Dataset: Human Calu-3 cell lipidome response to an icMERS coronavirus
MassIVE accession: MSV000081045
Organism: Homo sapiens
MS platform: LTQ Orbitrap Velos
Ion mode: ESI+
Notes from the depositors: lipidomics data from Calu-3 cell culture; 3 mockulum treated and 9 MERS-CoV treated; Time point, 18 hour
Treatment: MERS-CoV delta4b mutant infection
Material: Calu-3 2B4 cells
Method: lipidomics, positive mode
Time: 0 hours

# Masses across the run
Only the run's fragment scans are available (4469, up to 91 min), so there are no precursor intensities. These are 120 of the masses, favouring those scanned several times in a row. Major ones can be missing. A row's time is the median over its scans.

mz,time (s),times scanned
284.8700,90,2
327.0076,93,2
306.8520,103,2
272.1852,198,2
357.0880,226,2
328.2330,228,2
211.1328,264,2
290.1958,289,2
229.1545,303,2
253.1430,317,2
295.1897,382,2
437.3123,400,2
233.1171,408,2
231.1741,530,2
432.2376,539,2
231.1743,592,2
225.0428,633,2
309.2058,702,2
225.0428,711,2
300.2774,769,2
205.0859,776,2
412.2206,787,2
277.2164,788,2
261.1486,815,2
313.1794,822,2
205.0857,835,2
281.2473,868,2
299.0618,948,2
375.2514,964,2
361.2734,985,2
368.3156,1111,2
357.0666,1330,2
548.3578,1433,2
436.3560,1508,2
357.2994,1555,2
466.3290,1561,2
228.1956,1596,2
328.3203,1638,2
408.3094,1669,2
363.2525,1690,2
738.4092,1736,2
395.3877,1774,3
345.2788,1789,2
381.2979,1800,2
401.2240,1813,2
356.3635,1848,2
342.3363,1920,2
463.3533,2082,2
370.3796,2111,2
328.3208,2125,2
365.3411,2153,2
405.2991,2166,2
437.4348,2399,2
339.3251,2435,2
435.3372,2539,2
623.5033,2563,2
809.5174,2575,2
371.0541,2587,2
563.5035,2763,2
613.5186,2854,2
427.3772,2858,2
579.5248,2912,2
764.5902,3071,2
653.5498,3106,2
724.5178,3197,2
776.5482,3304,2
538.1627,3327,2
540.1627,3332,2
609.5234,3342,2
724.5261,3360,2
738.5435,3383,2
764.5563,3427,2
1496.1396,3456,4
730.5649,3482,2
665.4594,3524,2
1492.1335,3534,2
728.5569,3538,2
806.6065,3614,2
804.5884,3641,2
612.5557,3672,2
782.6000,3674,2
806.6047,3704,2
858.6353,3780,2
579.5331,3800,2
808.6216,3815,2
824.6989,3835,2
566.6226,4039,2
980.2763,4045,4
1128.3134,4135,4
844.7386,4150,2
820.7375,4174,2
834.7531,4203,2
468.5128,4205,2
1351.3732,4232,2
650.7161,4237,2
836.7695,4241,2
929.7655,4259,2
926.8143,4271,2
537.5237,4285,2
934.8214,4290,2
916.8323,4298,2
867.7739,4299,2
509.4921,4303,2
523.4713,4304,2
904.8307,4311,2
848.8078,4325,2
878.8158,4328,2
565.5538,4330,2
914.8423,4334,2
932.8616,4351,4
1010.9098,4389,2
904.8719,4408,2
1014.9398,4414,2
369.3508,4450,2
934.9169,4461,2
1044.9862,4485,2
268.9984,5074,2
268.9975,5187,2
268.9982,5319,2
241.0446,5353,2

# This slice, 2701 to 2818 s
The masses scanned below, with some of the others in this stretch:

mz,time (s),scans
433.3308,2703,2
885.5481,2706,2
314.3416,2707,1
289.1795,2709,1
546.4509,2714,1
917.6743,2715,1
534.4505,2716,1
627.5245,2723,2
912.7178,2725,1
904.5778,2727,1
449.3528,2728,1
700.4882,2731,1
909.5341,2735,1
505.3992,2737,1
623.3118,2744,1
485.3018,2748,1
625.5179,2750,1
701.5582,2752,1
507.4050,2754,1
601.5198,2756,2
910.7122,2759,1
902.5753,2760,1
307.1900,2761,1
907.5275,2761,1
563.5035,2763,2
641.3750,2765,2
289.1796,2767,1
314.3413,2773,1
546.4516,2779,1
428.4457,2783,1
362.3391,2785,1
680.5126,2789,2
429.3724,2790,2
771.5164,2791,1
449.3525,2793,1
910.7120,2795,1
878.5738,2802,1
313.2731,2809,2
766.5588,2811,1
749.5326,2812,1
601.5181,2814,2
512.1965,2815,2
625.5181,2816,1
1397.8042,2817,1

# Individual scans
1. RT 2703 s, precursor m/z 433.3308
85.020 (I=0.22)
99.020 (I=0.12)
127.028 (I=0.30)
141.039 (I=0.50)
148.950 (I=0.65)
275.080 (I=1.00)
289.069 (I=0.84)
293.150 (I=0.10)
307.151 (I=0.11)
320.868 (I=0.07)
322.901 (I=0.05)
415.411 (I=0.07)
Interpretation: Ion formula probably C27H45O4+. A better scan would help confirm this. Much of the strong signal is not assigned to this ion.

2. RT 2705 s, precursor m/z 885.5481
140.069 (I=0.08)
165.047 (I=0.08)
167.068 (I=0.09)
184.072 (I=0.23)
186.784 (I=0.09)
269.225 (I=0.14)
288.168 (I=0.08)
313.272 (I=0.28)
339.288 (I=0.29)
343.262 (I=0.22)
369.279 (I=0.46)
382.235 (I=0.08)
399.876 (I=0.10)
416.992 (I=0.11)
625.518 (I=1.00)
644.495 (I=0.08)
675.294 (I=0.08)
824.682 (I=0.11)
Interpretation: Ion C47H82O13P+, likely [M+H]+ of C47H81O13P; structure open. Likely class: Glycerophospholipids.
Peak assignments:
369.279 C25H37O2+
343.262 C23H35O2+
339.288 C21H39O3+
313.272 C19H37O3+
269.225 C20H29+

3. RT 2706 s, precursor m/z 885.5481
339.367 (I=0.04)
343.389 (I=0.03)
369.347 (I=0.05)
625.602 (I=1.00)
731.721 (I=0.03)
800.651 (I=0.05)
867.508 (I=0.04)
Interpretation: Ion formula probably C47H82O13P+. A better scan would help confirm this. Much of the strong signal is not assigned to this ion.

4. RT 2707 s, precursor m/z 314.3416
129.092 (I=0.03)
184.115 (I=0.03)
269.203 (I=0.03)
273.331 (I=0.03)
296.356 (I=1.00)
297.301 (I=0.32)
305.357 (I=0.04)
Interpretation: Ion formula probably C20H44NO+. A better scan would help confirm this.

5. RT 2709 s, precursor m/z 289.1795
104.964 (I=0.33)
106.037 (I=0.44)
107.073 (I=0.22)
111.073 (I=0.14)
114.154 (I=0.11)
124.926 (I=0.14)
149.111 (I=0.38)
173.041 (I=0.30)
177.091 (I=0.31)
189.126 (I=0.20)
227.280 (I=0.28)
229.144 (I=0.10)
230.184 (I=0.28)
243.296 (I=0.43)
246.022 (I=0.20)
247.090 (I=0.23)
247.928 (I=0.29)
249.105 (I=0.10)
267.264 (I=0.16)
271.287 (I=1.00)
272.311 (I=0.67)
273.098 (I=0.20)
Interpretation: The ion is C18H25O3+. A better scan would help confirm this. Much of the strong signal is not assigned to this ion.

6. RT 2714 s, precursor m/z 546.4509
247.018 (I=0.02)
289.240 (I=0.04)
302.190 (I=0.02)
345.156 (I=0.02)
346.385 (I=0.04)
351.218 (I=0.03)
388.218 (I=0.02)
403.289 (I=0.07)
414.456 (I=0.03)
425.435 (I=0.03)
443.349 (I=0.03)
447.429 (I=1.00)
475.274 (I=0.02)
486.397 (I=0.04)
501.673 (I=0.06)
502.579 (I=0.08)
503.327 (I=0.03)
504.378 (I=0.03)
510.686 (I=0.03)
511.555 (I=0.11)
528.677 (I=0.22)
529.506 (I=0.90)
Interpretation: The ion is C34H60NO4+. A better scan would help confirm this.

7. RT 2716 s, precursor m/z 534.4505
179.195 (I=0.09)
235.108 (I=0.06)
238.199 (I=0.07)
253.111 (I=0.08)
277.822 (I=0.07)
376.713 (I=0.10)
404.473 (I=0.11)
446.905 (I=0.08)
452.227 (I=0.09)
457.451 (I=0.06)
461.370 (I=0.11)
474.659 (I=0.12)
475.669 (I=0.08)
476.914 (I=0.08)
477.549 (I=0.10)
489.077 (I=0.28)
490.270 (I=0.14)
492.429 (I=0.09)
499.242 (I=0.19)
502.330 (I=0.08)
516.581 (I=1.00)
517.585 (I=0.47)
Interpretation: Ion formula probably C33H60NO4+. A better scan would help confirm this. Much of the strong signal is not assigned to this ion.

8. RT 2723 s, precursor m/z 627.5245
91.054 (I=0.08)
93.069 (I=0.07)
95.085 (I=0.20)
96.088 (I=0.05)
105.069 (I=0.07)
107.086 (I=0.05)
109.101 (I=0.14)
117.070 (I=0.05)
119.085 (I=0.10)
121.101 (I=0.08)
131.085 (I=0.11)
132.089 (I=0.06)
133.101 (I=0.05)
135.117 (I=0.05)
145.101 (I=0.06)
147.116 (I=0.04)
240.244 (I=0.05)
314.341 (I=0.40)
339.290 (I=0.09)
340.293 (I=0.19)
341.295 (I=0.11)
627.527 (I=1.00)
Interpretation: Small ions: 147.116 C11H15+, 145.101 C11H13+, 135.117 C10H15+, 133.101 C10H13+, 131.085 C10H11+, 121.101 C9H13+, 119.085 C9H11+, 117.070 C9H9+, 109.101 C8H13+, 107.086 C8H11+, 105.069 C8H9+, 95.085 C7H11+, 93.069 C7H9+, 91.054 C7H7+. Commonly read as 91.054 (benzyl or tropylium), though other structures fit.

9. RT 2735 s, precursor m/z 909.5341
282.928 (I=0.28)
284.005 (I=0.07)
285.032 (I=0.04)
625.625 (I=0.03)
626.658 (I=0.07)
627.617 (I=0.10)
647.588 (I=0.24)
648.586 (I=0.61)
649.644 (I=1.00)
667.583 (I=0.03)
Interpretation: Ion formula probably C47H81NaO13P+. The selected precursor is its M+2 isotope peak.

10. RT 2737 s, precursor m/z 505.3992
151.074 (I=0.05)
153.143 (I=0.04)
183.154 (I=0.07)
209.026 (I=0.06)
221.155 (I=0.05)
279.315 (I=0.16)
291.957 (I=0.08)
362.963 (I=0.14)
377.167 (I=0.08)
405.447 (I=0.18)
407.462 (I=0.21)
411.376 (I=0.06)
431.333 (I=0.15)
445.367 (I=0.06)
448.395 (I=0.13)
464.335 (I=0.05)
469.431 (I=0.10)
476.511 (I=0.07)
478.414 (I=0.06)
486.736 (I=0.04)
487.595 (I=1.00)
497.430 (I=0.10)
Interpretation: Ion formula probably C30H53N2O4+. A better scan would help confirm this. Much of the strong signal is not assigned to this ion.

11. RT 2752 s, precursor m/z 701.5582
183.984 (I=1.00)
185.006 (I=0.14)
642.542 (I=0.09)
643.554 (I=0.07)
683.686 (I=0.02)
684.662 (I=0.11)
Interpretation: Ion formula probably C39H78N2O6P+. A better scan would help confirm this. Much of the strong signal is not assigned to this ion.

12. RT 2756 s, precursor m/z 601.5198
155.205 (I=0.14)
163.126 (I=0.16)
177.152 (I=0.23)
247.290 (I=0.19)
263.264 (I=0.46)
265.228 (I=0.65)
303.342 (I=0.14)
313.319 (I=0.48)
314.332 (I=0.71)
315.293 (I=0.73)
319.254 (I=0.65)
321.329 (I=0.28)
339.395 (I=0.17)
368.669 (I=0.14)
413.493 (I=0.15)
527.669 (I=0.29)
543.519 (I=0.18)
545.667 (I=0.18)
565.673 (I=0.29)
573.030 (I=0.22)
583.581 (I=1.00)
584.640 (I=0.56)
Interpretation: Ion formula probably C39H69O4+. A better scan would help confirm this. Much of the strong signal is not assigned to this ion.

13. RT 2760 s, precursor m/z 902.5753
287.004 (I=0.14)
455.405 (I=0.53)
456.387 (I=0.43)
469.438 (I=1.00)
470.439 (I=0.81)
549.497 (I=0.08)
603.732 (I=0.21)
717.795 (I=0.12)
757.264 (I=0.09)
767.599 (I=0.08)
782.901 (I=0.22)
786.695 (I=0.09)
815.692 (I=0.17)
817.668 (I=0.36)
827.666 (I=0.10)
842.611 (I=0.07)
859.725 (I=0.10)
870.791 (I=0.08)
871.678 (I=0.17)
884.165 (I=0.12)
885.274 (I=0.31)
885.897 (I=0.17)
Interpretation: Ion formula probably C47H85NO13P+. A better scan would help confirm this.

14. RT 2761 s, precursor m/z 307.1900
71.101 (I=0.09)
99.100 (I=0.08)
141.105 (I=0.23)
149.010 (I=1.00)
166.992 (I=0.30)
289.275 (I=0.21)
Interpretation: Ion formula probably C18H27O4+. A better scan would help confirm this. Much of the strong signal is not assigned to this ion.

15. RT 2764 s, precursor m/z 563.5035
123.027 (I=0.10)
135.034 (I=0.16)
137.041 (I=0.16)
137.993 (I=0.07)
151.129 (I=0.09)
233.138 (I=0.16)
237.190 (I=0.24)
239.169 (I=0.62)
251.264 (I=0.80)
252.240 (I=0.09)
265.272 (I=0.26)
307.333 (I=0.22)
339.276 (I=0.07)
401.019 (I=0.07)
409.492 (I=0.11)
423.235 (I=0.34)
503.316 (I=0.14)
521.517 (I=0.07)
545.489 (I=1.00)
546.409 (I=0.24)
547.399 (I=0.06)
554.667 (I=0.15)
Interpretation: The ion is C36H67O4+. A better scan would help confirm this.

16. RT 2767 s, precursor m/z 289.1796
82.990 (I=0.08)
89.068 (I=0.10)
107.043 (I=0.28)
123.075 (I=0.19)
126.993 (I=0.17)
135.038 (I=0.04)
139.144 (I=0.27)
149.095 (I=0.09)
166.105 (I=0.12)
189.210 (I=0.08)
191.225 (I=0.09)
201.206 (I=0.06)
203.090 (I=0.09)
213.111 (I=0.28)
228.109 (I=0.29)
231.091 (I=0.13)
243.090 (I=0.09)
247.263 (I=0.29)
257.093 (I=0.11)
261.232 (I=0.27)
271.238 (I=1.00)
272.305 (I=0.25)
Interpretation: Ion formula probably C18H25O3+. A better scan would help confirm this. Much of the strong signal is not assigned to this ion.

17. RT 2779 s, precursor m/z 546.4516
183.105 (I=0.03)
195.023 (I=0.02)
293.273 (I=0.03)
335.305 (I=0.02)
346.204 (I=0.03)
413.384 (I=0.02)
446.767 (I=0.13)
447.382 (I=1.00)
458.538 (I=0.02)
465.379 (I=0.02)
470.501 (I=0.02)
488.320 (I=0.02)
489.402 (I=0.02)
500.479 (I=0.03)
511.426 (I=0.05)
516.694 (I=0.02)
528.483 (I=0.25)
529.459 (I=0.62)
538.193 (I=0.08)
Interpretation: Ion formula probably C34H60NO4+.
Peak assignments:
447.382 C29H51O3+ (C5H9NO lost)

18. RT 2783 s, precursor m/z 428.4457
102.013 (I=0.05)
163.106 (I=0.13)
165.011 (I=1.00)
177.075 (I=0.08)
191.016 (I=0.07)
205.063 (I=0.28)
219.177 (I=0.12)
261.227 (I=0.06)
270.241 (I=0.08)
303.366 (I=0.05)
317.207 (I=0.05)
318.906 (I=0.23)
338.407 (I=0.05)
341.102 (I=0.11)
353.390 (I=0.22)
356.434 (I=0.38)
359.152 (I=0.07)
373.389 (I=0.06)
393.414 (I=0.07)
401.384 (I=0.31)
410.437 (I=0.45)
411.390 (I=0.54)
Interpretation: Ion formula probably C27H58NO2+.

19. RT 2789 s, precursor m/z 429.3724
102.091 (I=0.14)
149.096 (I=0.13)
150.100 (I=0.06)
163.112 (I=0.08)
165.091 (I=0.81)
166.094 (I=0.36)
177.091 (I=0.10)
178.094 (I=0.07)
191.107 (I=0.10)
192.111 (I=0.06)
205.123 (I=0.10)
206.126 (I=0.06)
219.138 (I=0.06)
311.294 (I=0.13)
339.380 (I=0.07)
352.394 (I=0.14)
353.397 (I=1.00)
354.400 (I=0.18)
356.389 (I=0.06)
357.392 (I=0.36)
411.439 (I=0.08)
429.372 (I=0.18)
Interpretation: The ion is C29H49O2+.

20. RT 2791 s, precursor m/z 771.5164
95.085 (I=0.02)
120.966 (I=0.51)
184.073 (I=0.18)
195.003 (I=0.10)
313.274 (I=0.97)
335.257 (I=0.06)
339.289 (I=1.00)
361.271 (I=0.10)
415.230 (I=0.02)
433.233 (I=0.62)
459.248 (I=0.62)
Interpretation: Ion formula probably C40H77NaO10P+.
Peak assignments:
459.248 C21H41NaO7P+
433.233 C19H39NaO7P+
361.271 C21H38NaO3+
339.289 C21H39O3+
313.274 C19H37O3+
195.003 C3H9NaO6P+

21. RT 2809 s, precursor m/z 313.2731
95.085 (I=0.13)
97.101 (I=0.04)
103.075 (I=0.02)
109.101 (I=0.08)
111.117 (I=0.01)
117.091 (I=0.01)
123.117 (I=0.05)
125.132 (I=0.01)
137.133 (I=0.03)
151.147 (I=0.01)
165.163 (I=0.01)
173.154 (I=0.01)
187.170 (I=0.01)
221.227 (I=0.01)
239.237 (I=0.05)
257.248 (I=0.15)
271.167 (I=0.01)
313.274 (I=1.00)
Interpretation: The ion is C19H37O3+. Likely class: Glycerolipids.
Peak assignments:
313.274 precursor
257.248 C16H33O2+ (C3H4O lost)
239.237 C16H31O+ (C3H6O2 lost)
221.227 C16H29+ (C3H8O3 lost)
173.154 C10H21O2+
137.133 C10H17+
125.132 C9H17+
123.117 C9H15+
117.091 C6H13O2+
111.117 C8H15+
109.101 C8H13+
103.075 C5H11O2+
97.101 C7H13+
95.085 C7H11+

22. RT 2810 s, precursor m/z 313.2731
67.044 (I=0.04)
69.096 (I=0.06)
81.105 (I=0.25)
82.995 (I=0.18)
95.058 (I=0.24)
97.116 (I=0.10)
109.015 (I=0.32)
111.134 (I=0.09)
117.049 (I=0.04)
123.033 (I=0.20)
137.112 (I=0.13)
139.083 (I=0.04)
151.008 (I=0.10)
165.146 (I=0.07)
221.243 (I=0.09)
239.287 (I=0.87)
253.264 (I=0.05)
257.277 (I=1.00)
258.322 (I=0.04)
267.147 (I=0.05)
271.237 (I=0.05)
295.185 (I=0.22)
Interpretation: The ion is C19H37O3+. A better scan would help confirm this. Much of the strong signal is not assigned to this ion.

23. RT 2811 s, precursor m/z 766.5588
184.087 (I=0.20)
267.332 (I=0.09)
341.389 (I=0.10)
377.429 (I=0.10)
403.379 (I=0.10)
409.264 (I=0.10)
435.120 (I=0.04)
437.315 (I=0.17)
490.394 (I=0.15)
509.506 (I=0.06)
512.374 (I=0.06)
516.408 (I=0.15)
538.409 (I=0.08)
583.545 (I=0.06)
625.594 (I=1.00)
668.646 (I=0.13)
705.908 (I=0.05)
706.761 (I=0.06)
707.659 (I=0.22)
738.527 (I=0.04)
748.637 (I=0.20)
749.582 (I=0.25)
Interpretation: Ion formula probably C40H81NO10P+. A better scan would help confirm this.

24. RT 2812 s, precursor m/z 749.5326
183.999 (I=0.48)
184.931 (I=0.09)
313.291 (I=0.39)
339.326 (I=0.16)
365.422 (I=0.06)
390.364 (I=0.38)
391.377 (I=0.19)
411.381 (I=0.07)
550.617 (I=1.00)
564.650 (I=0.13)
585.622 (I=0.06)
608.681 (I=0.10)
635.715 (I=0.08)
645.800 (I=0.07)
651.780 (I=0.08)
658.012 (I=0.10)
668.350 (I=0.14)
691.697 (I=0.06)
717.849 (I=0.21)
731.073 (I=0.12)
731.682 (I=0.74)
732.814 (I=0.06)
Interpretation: Ion formula probably C40H78O10P+. This ion alone may not settle the call. Much of the strong signal is not assigned to this ion.

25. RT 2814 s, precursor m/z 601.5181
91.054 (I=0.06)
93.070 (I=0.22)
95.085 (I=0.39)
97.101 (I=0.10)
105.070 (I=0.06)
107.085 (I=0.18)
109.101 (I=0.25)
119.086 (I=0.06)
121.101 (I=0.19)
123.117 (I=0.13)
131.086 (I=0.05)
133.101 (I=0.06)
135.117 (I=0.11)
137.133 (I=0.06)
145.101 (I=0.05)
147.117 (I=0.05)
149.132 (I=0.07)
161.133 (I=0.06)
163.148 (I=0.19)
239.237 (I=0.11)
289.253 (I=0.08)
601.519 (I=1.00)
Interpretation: Ion C39H69O4+, likely [M+H-H2O]+ of C39H70O5; structure open. Likely class: Glycerolipids.
Peak assignments:
601.519 precursor
289.253 C20H33O+
239.237 C16H31O+
163.148 C12H19+
161.133 C12H17+
149.132 C11H17+
147.117 C11H15+
145.101 C11H13+
137.133 C10H17+
135.117 C10H15+
133.101 C10H13+
131.086 C10H11+
123.117 C9H15+
121.101 C9H13+
119.086 C9H11+
109.101 C8H13+
107.085 C8H11+
105.070 C8H9+
97.101 C7H13+
95.085 C7H11+
93.070 C7H9+
91.054 C7H7+

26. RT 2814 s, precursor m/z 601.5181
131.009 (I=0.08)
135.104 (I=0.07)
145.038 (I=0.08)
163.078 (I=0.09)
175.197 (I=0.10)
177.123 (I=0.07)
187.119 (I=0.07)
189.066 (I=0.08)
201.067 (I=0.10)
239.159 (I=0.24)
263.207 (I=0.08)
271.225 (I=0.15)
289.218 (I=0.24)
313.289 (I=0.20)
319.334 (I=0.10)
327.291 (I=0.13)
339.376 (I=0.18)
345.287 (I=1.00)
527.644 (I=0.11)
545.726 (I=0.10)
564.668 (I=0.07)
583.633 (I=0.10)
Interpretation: The ion is C39H69O4+. A better scan would help confirm this. Much of the strong signal is not assigned to this ion.

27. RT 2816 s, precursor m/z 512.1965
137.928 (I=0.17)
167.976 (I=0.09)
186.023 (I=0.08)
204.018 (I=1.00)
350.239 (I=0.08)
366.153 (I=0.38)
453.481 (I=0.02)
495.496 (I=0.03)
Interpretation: The ion is C20H34NO14+. A better scan would help confirm this. Much of the strong signal is not assigned to this ion.

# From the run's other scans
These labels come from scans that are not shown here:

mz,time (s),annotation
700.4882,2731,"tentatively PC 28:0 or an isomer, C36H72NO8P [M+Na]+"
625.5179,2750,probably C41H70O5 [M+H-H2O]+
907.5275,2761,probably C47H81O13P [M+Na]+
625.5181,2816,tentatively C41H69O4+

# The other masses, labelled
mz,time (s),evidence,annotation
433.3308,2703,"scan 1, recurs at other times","tentatively C27H45O4+ (the spectrum may be mixed) (perhaps background, or a peak's tail)"
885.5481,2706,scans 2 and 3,probably C47H81O13P [M+H]+
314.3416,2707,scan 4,tentatively C20H44NO+
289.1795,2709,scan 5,probably C18H25O3+ (the spectrum may be mixed)
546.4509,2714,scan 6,probably C34H60NO4+
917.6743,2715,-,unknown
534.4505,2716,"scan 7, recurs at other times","tentatively C33H60NO4+ (the spectrum may be mixed) (perhaps background, or a peak's tail)"
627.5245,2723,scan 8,unknown
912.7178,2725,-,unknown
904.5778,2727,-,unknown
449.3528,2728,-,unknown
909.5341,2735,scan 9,perhaps an isotope peak of C47H81NaO13P+
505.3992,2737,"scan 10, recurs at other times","tentatively C30H53N2O4+ (the spectrum may be mixed) (perhaps background, or a peak's tail)"
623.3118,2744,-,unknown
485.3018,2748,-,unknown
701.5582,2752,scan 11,tentatively C39H78N2O6P+ (the spectrum may be mixed)
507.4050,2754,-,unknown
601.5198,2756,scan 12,tentatively C39H69O4+ (the spectrum may be mixed)
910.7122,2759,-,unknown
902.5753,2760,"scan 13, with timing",probably [M+NH4]+ of the molecule that gives 907.5275 (C47H81O13P)
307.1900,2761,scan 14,tentatively C18H27O4+ (the spectrum may be mixed)
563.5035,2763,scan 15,probably C36H67O4+
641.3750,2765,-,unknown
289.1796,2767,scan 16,tentatively C18H25O3+ (the spectrum may be mixed)
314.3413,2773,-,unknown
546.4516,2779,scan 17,tentatively C34H60NO4+
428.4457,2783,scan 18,tentatively C27H58NO2+
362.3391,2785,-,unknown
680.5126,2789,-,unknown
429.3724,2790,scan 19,probably C29H49O2+
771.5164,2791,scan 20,tentatively C40H77NaO10P+
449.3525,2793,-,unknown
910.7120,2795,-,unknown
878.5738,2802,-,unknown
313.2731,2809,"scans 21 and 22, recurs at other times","C19H37O3+ (perhaps background, or a peak's tail)"
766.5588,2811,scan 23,tentatively C40H81NO10P+
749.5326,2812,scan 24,tentatively C40H78O10P+ (the spectrum may be mixed)
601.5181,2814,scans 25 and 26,probably C39H70O5 [M+H-H2O]+
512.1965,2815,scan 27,probably C20H34NO14+ (the spectrum may be mixed)
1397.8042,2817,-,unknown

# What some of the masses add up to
- At 2761 s, 2 masses probably come from one molecule, C47H81O13P: 907.5275 [M+Na]+ and 902.5753 [M+NH4]+.